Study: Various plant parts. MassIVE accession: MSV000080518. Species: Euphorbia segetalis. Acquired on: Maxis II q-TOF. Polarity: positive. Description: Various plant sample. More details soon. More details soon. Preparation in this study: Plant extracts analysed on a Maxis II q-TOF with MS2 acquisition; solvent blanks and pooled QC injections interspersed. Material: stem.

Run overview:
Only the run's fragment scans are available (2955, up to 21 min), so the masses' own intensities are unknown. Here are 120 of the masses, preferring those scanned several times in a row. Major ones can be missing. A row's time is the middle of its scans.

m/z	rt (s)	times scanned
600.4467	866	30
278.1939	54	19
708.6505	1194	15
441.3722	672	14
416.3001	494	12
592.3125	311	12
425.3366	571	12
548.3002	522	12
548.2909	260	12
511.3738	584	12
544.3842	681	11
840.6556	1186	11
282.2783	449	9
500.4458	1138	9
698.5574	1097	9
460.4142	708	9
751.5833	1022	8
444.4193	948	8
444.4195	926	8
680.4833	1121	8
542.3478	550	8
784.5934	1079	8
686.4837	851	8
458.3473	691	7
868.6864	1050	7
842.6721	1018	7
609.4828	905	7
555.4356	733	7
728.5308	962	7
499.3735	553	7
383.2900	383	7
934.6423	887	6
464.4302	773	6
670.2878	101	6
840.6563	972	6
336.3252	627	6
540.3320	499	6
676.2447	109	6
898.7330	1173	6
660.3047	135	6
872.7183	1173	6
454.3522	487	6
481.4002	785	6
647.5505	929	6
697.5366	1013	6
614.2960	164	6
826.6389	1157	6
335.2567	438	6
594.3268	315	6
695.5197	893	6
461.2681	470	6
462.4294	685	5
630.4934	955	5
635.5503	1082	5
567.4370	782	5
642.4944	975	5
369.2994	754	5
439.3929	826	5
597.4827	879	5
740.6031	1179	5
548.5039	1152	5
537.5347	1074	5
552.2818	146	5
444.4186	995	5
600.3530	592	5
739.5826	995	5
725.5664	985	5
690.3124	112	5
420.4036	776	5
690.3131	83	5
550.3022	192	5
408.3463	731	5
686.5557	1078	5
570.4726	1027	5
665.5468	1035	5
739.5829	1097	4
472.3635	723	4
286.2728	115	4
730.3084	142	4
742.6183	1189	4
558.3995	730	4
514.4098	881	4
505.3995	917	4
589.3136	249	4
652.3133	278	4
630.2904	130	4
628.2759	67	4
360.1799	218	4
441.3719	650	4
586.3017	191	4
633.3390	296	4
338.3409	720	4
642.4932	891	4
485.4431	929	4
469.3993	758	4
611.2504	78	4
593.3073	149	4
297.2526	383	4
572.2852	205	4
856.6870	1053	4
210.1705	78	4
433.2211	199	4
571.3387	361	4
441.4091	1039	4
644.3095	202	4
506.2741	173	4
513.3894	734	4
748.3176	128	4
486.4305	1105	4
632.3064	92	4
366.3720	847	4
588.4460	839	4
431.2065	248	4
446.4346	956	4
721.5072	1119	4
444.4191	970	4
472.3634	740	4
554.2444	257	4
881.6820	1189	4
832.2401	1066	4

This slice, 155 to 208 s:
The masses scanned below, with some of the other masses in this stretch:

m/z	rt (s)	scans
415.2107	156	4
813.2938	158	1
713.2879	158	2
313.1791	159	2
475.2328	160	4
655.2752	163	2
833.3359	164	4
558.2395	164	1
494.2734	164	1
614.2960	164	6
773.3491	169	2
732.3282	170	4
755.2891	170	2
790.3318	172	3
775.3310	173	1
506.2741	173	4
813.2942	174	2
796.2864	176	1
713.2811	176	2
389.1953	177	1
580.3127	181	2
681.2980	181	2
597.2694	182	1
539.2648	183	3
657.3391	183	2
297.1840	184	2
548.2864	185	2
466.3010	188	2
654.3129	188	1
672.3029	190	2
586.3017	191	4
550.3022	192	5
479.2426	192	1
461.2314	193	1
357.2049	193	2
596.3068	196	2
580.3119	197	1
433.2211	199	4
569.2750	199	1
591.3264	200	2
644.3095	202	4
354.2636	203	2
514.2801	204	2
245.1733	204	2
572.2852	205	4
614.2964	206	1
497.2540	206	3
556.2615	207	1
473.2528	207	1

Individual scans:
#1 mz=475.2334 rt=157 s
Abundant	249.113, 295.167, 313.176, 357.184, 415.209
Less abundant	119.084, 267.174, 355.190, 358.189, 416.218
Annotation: Best ion formula, uncertain: C26H35O8+. Estimated probability 0.86.
Peak assignments:
119.084: C9H11+
249.113: C14H17O4+
267.174: C19H23O+
295.167: C20H23O2+
313.176: C20H25O3+
355.190: C22H27O4+
357.184: C25H25O2+
415.209: C24H31O6+

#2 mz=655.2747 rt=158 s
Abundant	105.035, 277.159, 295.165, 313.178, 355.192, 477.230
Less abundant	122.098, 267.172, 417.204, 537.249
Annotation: Best ion formula, uncertain: C35H43O12+. Estimated probability 0.58.
Peak assignments:
105.035: C7H5O+
267.172: C19H23O+
277.159: C20H21O+
313.178: C20H25O3+
417.204: C27H29O4+
537.249: C31H37O8+

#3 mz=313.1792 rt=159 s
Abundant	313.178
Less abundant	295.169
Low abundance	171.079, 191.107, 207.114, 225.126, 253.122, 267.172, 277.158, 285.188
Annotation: Best ion formula, uncertain: C20H25O3+. Estimated probability 0.76.
Peak assignments:
171.079: C12H11O+
191.107: C12H15O2+
207.114: C16H15+
225.126: C16H17O+
253.122: C17H17O2+
267.172: C19H23O+
277.158: C20H21O+
285.188: C19H25O2+
295.169: C20H23O2+
313.178: precursor

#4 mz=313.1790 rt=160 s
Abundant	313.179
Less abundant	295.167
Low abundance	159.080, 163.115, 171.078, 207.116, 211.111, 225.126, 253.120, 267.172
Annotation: Best ion formula, uncertain: C20H25O3+. A better scan would help confirm this. Estimated probability 0.75.
Peak assignments:
159.080: C11H11O+
171.078: C12H11O+
207.116: C16H15+
211.111: C15H15O+
225.126: C16H17O+
253.120: C17H17O2+
267.172: C19H23O+
295.167: C20H23O2+
313.179: precursor

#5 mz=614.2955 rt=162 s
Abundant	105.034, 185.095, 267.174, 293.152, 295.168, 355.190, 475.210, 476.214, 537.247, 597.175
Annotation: Likely formula C33H40O10 ([M+NH4]+, ion C33H44NO10+). Estimated probability 0.98.
Peak assignments:
105.034: C7H5O+
185.095: C13H13O+
267.174: C19H23O+
293.152: C20H21O2+
295.168: C20H23O2+
355.190: C22H27O4+
537.247: C31H37O8+

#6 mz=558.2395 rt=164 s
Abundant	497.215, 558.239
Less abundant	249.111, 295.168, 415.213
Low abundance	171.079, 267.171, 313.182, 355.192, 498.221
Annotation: Ranked ion formulas (unconfirmed): C22H40NO15+ 0.38.

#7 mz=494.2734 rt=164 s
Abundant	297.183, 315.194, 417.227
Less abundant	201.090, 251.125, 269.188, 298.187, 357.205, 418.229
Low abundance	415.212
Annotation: Likely formula C26H36O8 ([M+NH4]+, ion C26H40NO8+). Estimated probability 0.98. Class: Prenol lipids.
Peak assignments:
201.090: C13H13O2+
251.125: C14H19O4+
269.188: C19H25O+
297.183: C20H25O2+
315.194: C20H27O3+
357.205: C22H29O4+
415.212: C24H31O6+
417.227: C24H33O6+

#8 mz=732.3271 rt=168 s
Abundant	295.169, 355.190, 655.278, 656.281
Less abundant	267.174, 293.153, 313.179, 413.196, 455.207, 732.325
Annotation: [M+NH4]+ of C37H46O14; probably CC(=O)OCC(=O)OC1C2C(OC(=O)c3ccccc3)C(C)CC2(O)C(OC(C)=O)C2(C)C3CC(C)(C)C(=O)C3CC1(OC(C)=O)C2OC(C)=O or a near isomer. Estimated probability 0.81.
Peak assignments:
267.174: C19H23O+
293.153: C20H21O2+
295.169: C20H23O2+
313.179: C20H25O3+
355.190: C22H27O4+
413.196: C24H29O6+
655.278: C35H43O12+
732.325: precursor
Chance of each structure for C37H46O14 [M+NH4]+:
CC(=O)OCC(=O)OC1C2C(OC(=O)c3ccccc3)C(C)CC2(O)C(OC(C)=O)C2(C)C3CC(C)(C)C(=O)C3CC1(OC(C)=O)C2OC(C)=O, p=0.17
CC(=O)OCC(=O)OC1C2C(OC(=O)c3ccccc3)C(C)CC2(O)C(OC(C)=O)C2(C)CC1(OC(C)=O)CC1C(=O)C(C)(C)C(OC(C)=O)C12, p=0.05
none of these, p=0.78

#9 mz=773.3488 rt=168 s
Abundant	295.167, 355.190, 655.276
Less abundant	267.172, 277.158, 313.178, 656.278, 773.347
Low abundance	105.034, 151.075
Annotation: Ion formula C39H53N2O14+; adduct and structure open. Another ion of the same compound would help confirm this. Estimated probability 0.97.
Peak assignments:
105.034: C7H5O+
151.075: C9H11O2+
277.158: C20H21O+
773.347: precursor

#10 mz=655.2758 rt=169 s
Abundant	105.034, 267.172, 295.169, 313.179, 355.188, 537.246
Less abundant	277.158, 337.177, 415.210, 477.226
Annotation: Best ion formula, uncertain: C35H43O12+. Estimated probability 0.65.
Peak assignments:
105.034: C7H5O+
267.172: C19H23O+
277.158: C20H21O+
295.169: C20H23O2+
313.179: C20H25O3+
337.177: C22H25O3+
355.188: C22H27O4+
415.210: C24H31O6+
477.226: C29H33O6+
537.246: C31H37O8+

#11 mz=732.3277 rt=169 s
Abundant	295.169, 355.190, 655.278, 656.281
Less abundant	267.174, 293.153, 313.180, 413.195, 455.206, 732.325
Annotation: [M+NH4]+ of C37H46O14; probably CC(=O)OCC(=O)OC1C2C(OC(=O)c3ccccc3)C(C)CC2(O)C(OC(C)=O)C2(C)C3CC(C)(C)C(=O)C3CC1(OC(C)=O)C2OC(C)=O or a near isomer. Estimated probability 0.81.
Peak assignments:
267.174: C19H23O+
293.153: C20H21O2+
295.169: C20H23O2+
313.180: C20H25O3+
355.190: C22H27O4+
413.195: C24H29O6+
655.278: C35H43O12+
732.325: precursor
Chance of each structure for C37H46O14 [M+NH4]+:
CC(=O)OCC(=O)OC1C2C(OC(=O)c3ccccc3)C(C)CC2(O)C(OC(C)=O)C2(C)C3CC(C)(C)C(=O)C3CC1(OC(C)=O)C2OC(C)=O, p=0.17
CC(=O)OCC(=O)OC1C2C(OC(=O)c3ccccc3)C(C)CC2(O)C(OC(C)=O)C2(C)CC1(OC(C)=O)CC1C(=O)C(C)(C)C(OC(C)=O)C12, p=0.05
none of these, p=0.78

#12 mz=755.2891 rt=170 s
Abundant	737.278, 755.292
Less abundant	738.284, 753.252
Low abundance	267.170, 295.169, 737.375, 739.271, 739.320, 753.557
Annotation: Neutral losses: H2O to 737.278. Ranked ion formulas (unconfirmed): C34H47N2O17+ 0.12.

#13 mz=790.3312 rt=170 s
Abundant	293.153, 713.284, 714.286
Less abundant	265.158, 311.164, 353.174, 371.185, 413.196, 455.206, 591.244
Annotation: [M+NH4]+ of C39H48O16; a weak lead is CC(=O)OCC(=O)OC1C2C(OC(=O)c3ccccc3)C(C)CC2(O)C(OC(C)=O)C2(C)C3C(CC1(OC(C)=O)C2OC(C)=O)C(=O)C(C)(C)C3OC(C)=O or something close to it. Estimated probability 0.51.
Peak assignments:
265.158: C19H21O+
293.153: C20H21O2+
311.164: C20H23O3+
353.174: C22H25O4+
371.185: C22H27O5+
413.196: C24H29O6+
455.206: C26H31O7+
591.244: C30H39O12+
713.284: C37H45O14+
Chance of each structure for C39H48O16 [M+NH4]+:
CC(=O)OCC(=O)OC1C2C(OC(=O)c3ccccc3)C(C)CC2(O)C(OC(C)=O)C2(C)C3C(CC1(OC(C)=O)C2OC(C)=O)C(=O)C(C)(C)C3OC(C)=O, p=0.14
none of these, p=0.86

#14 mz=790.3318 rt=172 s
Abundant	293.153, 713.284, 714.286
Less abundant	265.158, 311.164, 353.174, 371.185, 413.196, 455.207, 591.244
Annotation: [M+NH4]+ of C39H48O16; a weak lead is CC(=O)OCC(=O)OC1C2C(OC(=O)c3ccccc3)C(C)CC2(O)C(OC(C)=O)C2(C)C3C(CC1(OC(C)=O)C2OC(C)=O)C(=O)C(C)(C)C3OC(C)=O or something close to it. Estimated probability 0.51.
Peak assignments:
265.158: C19H21O+
293.153: C20H21O2+
311.164: C20H23O3+
353.174: C22H25O4+
371.185: C22H27O5+
591.244: C30H39O12+
713.284: C37H45O14+
Chance of each structure for C39H48O16 [M+NH4]+:
CC(=O)OCC(=O)OC1C2C(OC(=O)c3ccccc3)C(C)CC2(O)C(OC(C)=O)C2(C)C3C(CC1(OC(C)=O)C2OC(C)=O)C(=O)C(C)(C)C3OC(C)=O, p=0.14
none of these, p=0.86

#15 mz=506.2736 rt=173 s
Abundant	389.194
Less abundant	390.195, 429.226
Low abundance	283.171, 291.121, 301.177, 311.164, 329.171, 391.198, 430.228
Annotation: Likely formula C27H36O8 ([M+NH4]+, ion C27H40NO8+). Estimated probability 0.94.
Peak assignments:
283.171: C19H23O2+
291.121: C16H19O5+
301.177: C19H25O3+
311.164: C20H23O3+
329.171: C20H25O4+
389.194: C22H29O6+
429.226: C25H33O6+

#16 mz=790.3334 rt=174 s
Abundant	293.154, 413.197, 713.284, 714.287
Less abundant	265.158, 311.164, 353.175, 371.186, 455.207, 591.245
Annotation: [M+NH4]+ of C39H48O16; a weak lead is CC(=O)OCC(=O)OC1C2C(OC(=O)c3ccccc3)C(C)CC2(O)C(OC(C)=O)C2(C)C3C(CC1(OC(C)=O)C2OC(C)=O)C(=O)C(C)(C)C3OC(C)=O or something close to it. Estimated probability 0.51.
Peak assignments:
265.158: C19H21O+
293.154: C20H21O2+
311.164: C20H23O3+
353.175: C22H25O4+
371.186: C22H27O5+
591.245: C30H39O12+
713.284: C37H45O14+
Chance of each structure for C39H48O16 [M+NH4]+:
CC(=O)OCC(=O)OC1C2C(OC(=O)c3ccccc3)C(C)CC2(O)C(OC(C)=O)C2(C)C3C(CC1(OC(C)=O)C2OC(C)=O)C(=O)C(C)(C)C3OC(C)=O, p=0.14
none of these, p=0.86

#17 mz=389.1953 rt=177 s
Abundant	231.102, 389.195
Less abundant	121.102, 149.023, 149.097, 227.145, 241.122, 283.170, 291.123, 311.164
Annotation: Likely formula C22H28O6 ([M+H]+, ion C22H29O6+). Estimated probability 0.75.
Peak assignments:
121.102: C9H13+
149.023: C8H5O3+
149.097: C10H13O+
227.145: C16H19O+
231.102: C14H15O3+
241.122: C16H17O2+
283.170: C19H23O2+
291.123: C16H19O5+
311.164: C20H23O3+
389.195: precursor

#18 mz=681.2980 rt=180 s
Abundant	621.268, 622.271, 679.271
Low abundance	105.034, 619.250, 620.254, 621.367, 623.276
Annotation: Best ion formula, uncertain: C36H45N2O11+. Another ion of the same compound would help confirm this. Estimated probability 0.52.
Peak assignments:
619.250: C35H39O10+
621.268: C35H41O10+

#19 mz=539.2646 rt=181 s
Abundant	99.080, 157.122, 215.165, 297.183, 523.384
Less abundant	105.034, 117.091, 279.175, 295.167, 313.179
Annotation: Best ion formula, uncertain: C31H39O8+. Estimated probability 0.60.
Peak assignments:
99.080: C6H11O+
105.034: C7H5O+
117.091: C6H13O2+
157.122: C9H17O2+
215.165: C12H23O3+
279.175: C20H23O+
295.167: C20H23O2+
297.183: C20H25O2+
313.179: C20H25O3+

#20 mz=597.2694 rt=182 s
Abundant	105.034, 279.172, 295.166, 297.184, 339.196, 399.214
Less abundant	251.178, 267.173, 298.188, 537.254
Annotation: Ion formula C33H41O10+; adduct and structure open. Estimated probability 0.98. Class: Prenol lipids.
Peak assignments:
105.034: C7H5O+
251.178: C19H23+
267.173: C19H23O+
279.172: C20H23O+
295.166: C20H23O2+
297.184: C20H25O2+
339.196: C22H27O3+

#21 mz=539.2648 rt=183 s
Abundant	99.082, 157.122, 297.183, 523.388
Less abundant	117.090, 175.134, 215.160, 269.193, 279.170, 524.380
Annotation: Neutral losses: C12H20O10 to 215.160. Low-mass fragments fit 99.082 C6H11O+.

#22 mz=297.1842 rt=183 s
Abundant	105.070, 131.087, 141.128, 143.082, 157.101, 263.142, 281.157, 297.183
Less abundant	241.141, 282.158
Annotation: Best ion formula, uncertain: C20H25O2+. Much of the strong signal is not assigned to this ion.

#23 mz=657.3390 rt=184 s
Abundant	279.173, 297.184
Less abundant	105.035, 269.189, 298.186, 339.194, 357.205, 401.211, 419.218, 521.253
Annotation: Ranked ion formulas (unconfirmed): C33H54O11P+ 0.10.

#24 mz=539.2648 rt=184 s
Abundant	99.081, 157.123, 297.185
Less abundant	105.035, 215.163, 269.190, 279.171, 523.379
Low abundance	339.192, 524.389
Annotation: Neutral losses: C12H20O10 to 215.163. Ranked ion formulas (unconfirmed): C30H40N2O5P+ 0.13.

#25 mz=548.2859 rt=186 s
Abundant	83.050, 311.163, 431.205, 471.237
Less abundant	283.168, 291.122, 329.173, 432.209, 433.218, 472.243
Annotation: Likely formula C29H38O9 ([M+NH4]+, ion C29H42NO9+). Estimated probability 0.96.
Peak assignments:
83.050: C5H7O+
283.168: C19H23O2+
291.122: C16H19O5+
311.163: C20H23O3+
329.173: C20H25O4+
431.205: C24H31O7+
433.218: C24H33O7+
471.237: C27H35O7+
Chance of each structure for C29H38O9 [M+NH4]+:
CC=C(C)C(=O)OC1C(OC(C)=O)C(C)=CC23OC2(CC(C)C3=O)C(=O)C(C)C(OC(C)=O)C2C1C2(C)C, p=0.14
none of these, p=0.86

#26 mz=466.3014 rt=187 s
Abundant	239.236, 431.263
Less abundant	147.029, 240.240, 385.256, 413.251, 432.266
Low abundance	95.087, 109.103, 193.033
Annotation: Neutral losses: H2O + NH3 to 431.263. Low-mass fragments fit 109.103 C8H13+, 95.087 C7H11+. Ranked ion formulas (unconfirmed): C22H44NO9+ 0.41.

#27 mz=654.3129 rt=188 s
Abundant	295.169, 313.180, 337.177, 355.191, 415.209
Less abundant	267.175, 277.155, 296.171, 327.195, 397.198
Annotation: Ion formula C32H48NO13+; adduct and structure open. Estimated probability 1.00.
Peak assignments:
267.175: C19H23O+
295.169: C20H23O2+
313.180: C20H25O3+
327.195: C21H27O3+
337.177: C22H25O3+
355.191: C22H27O4+
397.198: C24H29O5+
415.209: C24H31O6+

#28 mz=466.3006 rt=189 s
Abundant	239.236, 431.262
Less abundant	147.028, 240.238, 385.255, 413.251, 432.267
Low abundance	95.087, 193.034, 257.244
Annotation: Neutral losses: H2O + NH3 to 431.262. Low-mass fragments fit 95.087 C7H11+. Ranked ion formulas (unconfirmed): C22H44NO9+ 0.37.

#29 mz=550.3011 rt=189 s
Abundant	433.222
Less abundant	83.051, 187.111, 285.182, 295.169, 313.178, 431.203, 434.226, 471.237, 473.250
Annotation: [M+NH4]+ of C29H40O9; a weak lead is CC=C(C)C(=O)OC1C(C)=CC23OC2(CC(C)C3OC(C)=O)C(=O)C(C)C(OC(C)=O)C2C(C1O)C2(C)C or something close to it. Estimated probability 0.50. Class: Prenol lipids.
Peak assignments:
83.051: C5H7O+
187.111: C13H15O+
285.182: C19H25O2+
295.169: C20H23O2+
313.178: C20H25O3+
431.203: C24H31O7+
433.222: C24H33O7+
471.237: C27H35O7+
473.250: C27H37O7+

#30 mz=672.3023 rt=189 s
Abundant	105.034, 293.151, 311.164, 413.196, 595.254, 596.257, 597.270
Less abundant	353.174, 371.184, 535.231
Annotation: Likely formula C35H42O12 ([M+NH4]+, ion C35H46NO12+). Estimated probability 0.96.
Peak assignments:
105.034: C7H5O+
293.151: C20H21O2+
311.164: C20H23O3+
353.174: C22H25O4+
371.184: C22H27O5+
535.231: C31H35O8+
595.254: C33H39O10+
597.270: C33H41O10+

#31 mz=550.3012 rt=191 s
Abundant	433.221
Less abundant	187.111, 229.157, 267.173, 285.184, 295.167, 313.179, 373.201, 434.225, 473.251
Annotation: [M+NH4]+ of C29H40O9; a weak lead is CC=C(C)C(=O)OC1C(C)=CC23OC2(CC(C)C3OC(C)=O)C(=O)C(C)C(OC(C)=O)C2C(C1O)C2(C)C or something close to it. Estimated probability 0.51. Class: Prenol lipids.
Peak assignments:
187.111: C13H15O+
229.157: C16H21O+
267.173: C19H23O+
285.184: C19H25O2+
295.167: C20H23O2+
313.179: C20H25O3+
373.201: C22H29O5+
433.221: C24H33O7+
473.251: C27H37O7+

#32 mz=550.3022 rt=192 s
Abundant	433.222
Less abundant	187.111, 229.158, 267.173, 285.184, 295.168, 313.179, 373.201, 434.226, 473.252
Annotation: [M+NH4]+ of C29H40O9; a weak lead is CC=C(C)C(=O)OC1C(C)=CC23OC2(CC(C)C3OC(C)=O)C(=O)C(C)C(OC(C)=O)C2C(C1O)C2(C)C or something close to it. Estimated probability 0.51. Class: Prenol lipids.
Peak assignments:
187.111: C13H15O+
229.158: C16H21O+
267.173: C19H23O+
285.184: C19H25O2+
295.168: C20H23O2+
313.179: C20H25O3+
373.201: C22H29O5+
433.222: C24H33O7+
473.252: C27H37O7+

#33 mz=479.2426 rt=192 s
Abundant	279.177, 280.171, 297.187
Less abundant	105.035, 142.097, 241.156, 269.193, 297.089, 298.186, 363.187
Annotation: Ion formula C29H35O6+; adduct and structure open. A better scan would help confirm this.

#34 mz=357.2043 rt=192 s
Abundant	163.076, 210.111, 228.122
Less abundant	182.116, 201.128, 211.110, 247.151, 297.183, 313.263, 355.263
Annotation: Neutral losses: C2H4O2 to 297.183.

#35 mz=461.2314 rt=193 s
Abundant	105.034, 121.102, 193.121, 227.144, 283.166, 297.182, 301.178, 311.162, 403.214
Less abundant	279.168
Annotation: Best ion formula, uncertain: C29H33O5+. Another ion of the same compound would help confirm this. Estimated probability 0.57.
Peak assignments:
105.034: C7H5O+
121.102: C9H13+
193.121: C12H17O2+
227.144: C16H19O+
283.166: C19H23O2+
297.182: C20H25O2+
301.178: C19H25O3+
311.162: C20H23O3+

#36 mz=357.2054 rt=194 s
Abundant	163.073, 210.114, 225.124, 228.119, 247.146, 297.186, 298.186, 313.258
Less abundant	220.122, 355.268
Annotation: Neutral losses: C2H4O2 to 297.186.

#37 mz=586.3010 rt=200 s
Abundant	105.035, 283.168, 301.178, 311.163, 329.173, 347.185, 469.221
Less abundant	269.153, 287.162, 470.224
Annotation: Likely formula C32H40O9 ([M+NH4]+, ion C32H44NO9+). Estimated probability 0.99.
Peak assignments:
105.035: C7H5O+
269.153: C18H21O2+
283.168: C19H23O2+
287.162: C18H23O3+
301.178: C19H25O3+
311.163: C20H23O3+
329.173: C20H25O4+
347.185: C20H27O5+
469.221: C27H33O7+

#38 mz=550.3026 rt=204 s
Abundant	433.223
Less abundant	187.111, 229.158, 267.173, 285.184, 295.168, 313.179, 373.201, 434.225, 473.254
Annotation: [M+NH4]+ of C29H40O9; a weak lead is CC=C(C)C(=O)OC1C(C)=CC23OC2(CC(C)C3OC(C)=O)C(=O)C(C)C(OC(C)=O)C2C(C1O)C2(C)C or something close to it. Estimated probability 0.51. Class: Prenol lipids.
Peak assignments:
187.111: C13H15O+
229.158: C16H21O+
267.173: C19H23O+
285.184: C19H25O2+
295.168: C20H23O2+
313.179: C20H25O3+
373.201: C22H29O5+
433.223: C24H33O7+
473.254: C27H37O7+

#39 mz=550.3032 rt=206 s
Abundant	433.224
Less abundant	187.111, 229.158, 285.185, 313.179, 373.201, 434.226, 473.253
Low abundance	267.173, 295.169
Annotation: Likely formula C29H40O9 ([M+NH4]+, ion C29H44NO9+). Estimated probability 0.93. Class: Prenol lipids. A better scan would help confirm this.
Peak assignments:
187.111: C13H15O+
229.158: C16H21O+
267.173: C19H23O+
285.185: C19H25O2+
295.169: C20H23O2+
313.179: C20H25O3+
373.201: C22H29O5+
433.224: C24H33O7+
473.253: C27H37O7+

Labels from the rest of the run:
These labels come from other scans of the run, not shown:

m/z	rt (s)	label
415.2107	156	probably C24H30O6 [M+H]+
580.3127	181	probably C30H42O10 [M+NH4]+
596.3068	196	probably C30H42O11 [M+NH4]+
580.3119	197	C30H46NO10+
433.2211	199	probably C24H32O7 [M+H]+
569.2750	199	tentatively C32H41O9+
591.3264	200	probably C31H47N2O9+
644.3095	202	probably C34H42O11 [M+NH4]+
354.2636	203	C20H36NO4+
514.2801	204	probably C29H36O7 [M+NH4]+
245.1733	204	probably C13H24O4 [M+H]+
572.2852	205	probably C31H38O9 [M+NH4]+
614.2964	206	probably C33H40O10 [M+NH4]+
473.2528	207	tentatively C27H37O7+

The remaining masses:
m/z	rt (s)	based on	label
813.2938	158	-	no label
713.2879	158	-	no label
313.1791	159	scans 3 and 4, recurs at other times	tentatively C20H25O3+ (perhaps background, or a peak's tail)
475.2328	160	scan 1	tentatively C26H35O8+
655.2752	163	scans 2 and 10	tentatively C35H43O12+
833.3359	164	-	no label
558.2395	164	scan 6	no label
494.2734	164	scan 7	probably C26H36O8 [M+NH4]+
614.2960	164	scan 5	probably C33H40O10 [M+NH4]+
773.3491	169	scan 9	probably C39H53N2O14+
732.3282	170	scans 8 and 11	likely CC(=O)OCC(=O)OC1C2C(OC(=O)c3ccccc3)C(C)CC2(O)C(OC(C)=O)C2(C)C3CC(C)(C)C(=O)C3CC1(OC(C)=O)C2OC(C)=O or an isomer, C37H46O14 [M+NH4]+
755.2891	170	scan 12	no label
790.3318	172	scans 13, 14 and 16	tentatively CC(=O)OCC(=O)OC1C2C(OC(=O)c3ccccc3)C(C)CC2(O)C(OC(C)=O)C2(C)C3C(CC1(OC(C)=O)C2OC(C)=O)C(=O)C(C)(C)C3OC(C)=O or an isomer, C39H48O16 [M+NH4]+
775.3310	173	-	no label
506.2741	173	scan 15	probably C27H36O8 [M+NH4]+
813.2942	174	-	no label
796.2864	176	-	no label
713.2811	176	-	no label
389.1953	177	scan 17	probably C22H28O6 [M+H]+
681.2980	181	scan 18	tentatively C36H45N2O11+
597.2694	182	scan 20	C33H41O10+
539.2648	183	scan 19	tentatively C31H39O8+
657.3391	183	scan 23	no label
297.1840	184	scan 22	tentatively C20H25O2+ (the spectrum may be mixed)
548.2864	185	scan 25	probably C29H38O9 [M+NH4]+
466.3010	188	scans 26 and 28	no label
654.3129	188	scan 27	C32H48NO13+
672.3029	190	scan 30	probably C35H42O12 [M+NH4]+
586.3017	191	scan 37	probably C32H40O9 [M+NH4]+
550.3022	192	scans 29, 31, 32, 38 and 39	tentatively CC=C(C)C(=O)OC1C(C)=CC23OC2(CC(C)C3OC(C)=O)C(=O)C(C)C(OC(C)=O)C2C(C1O)C2(C)C or an isomer, C29H40O9 [M+NH4]+
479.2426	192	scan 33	probably C29H35O6+
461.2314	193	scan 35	tentatively C29H33O5+
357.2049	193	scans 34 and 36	no label
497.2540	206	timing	probably [M+H]+ of the molecule that gives 514.2801 (C29H36O7)
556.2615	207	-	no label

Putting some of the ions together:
- At 204 s, 2 masses probably come from one molecule, C29H36O7: 514.2801 [M+NH4]+ and 497.2540 [M+H]+.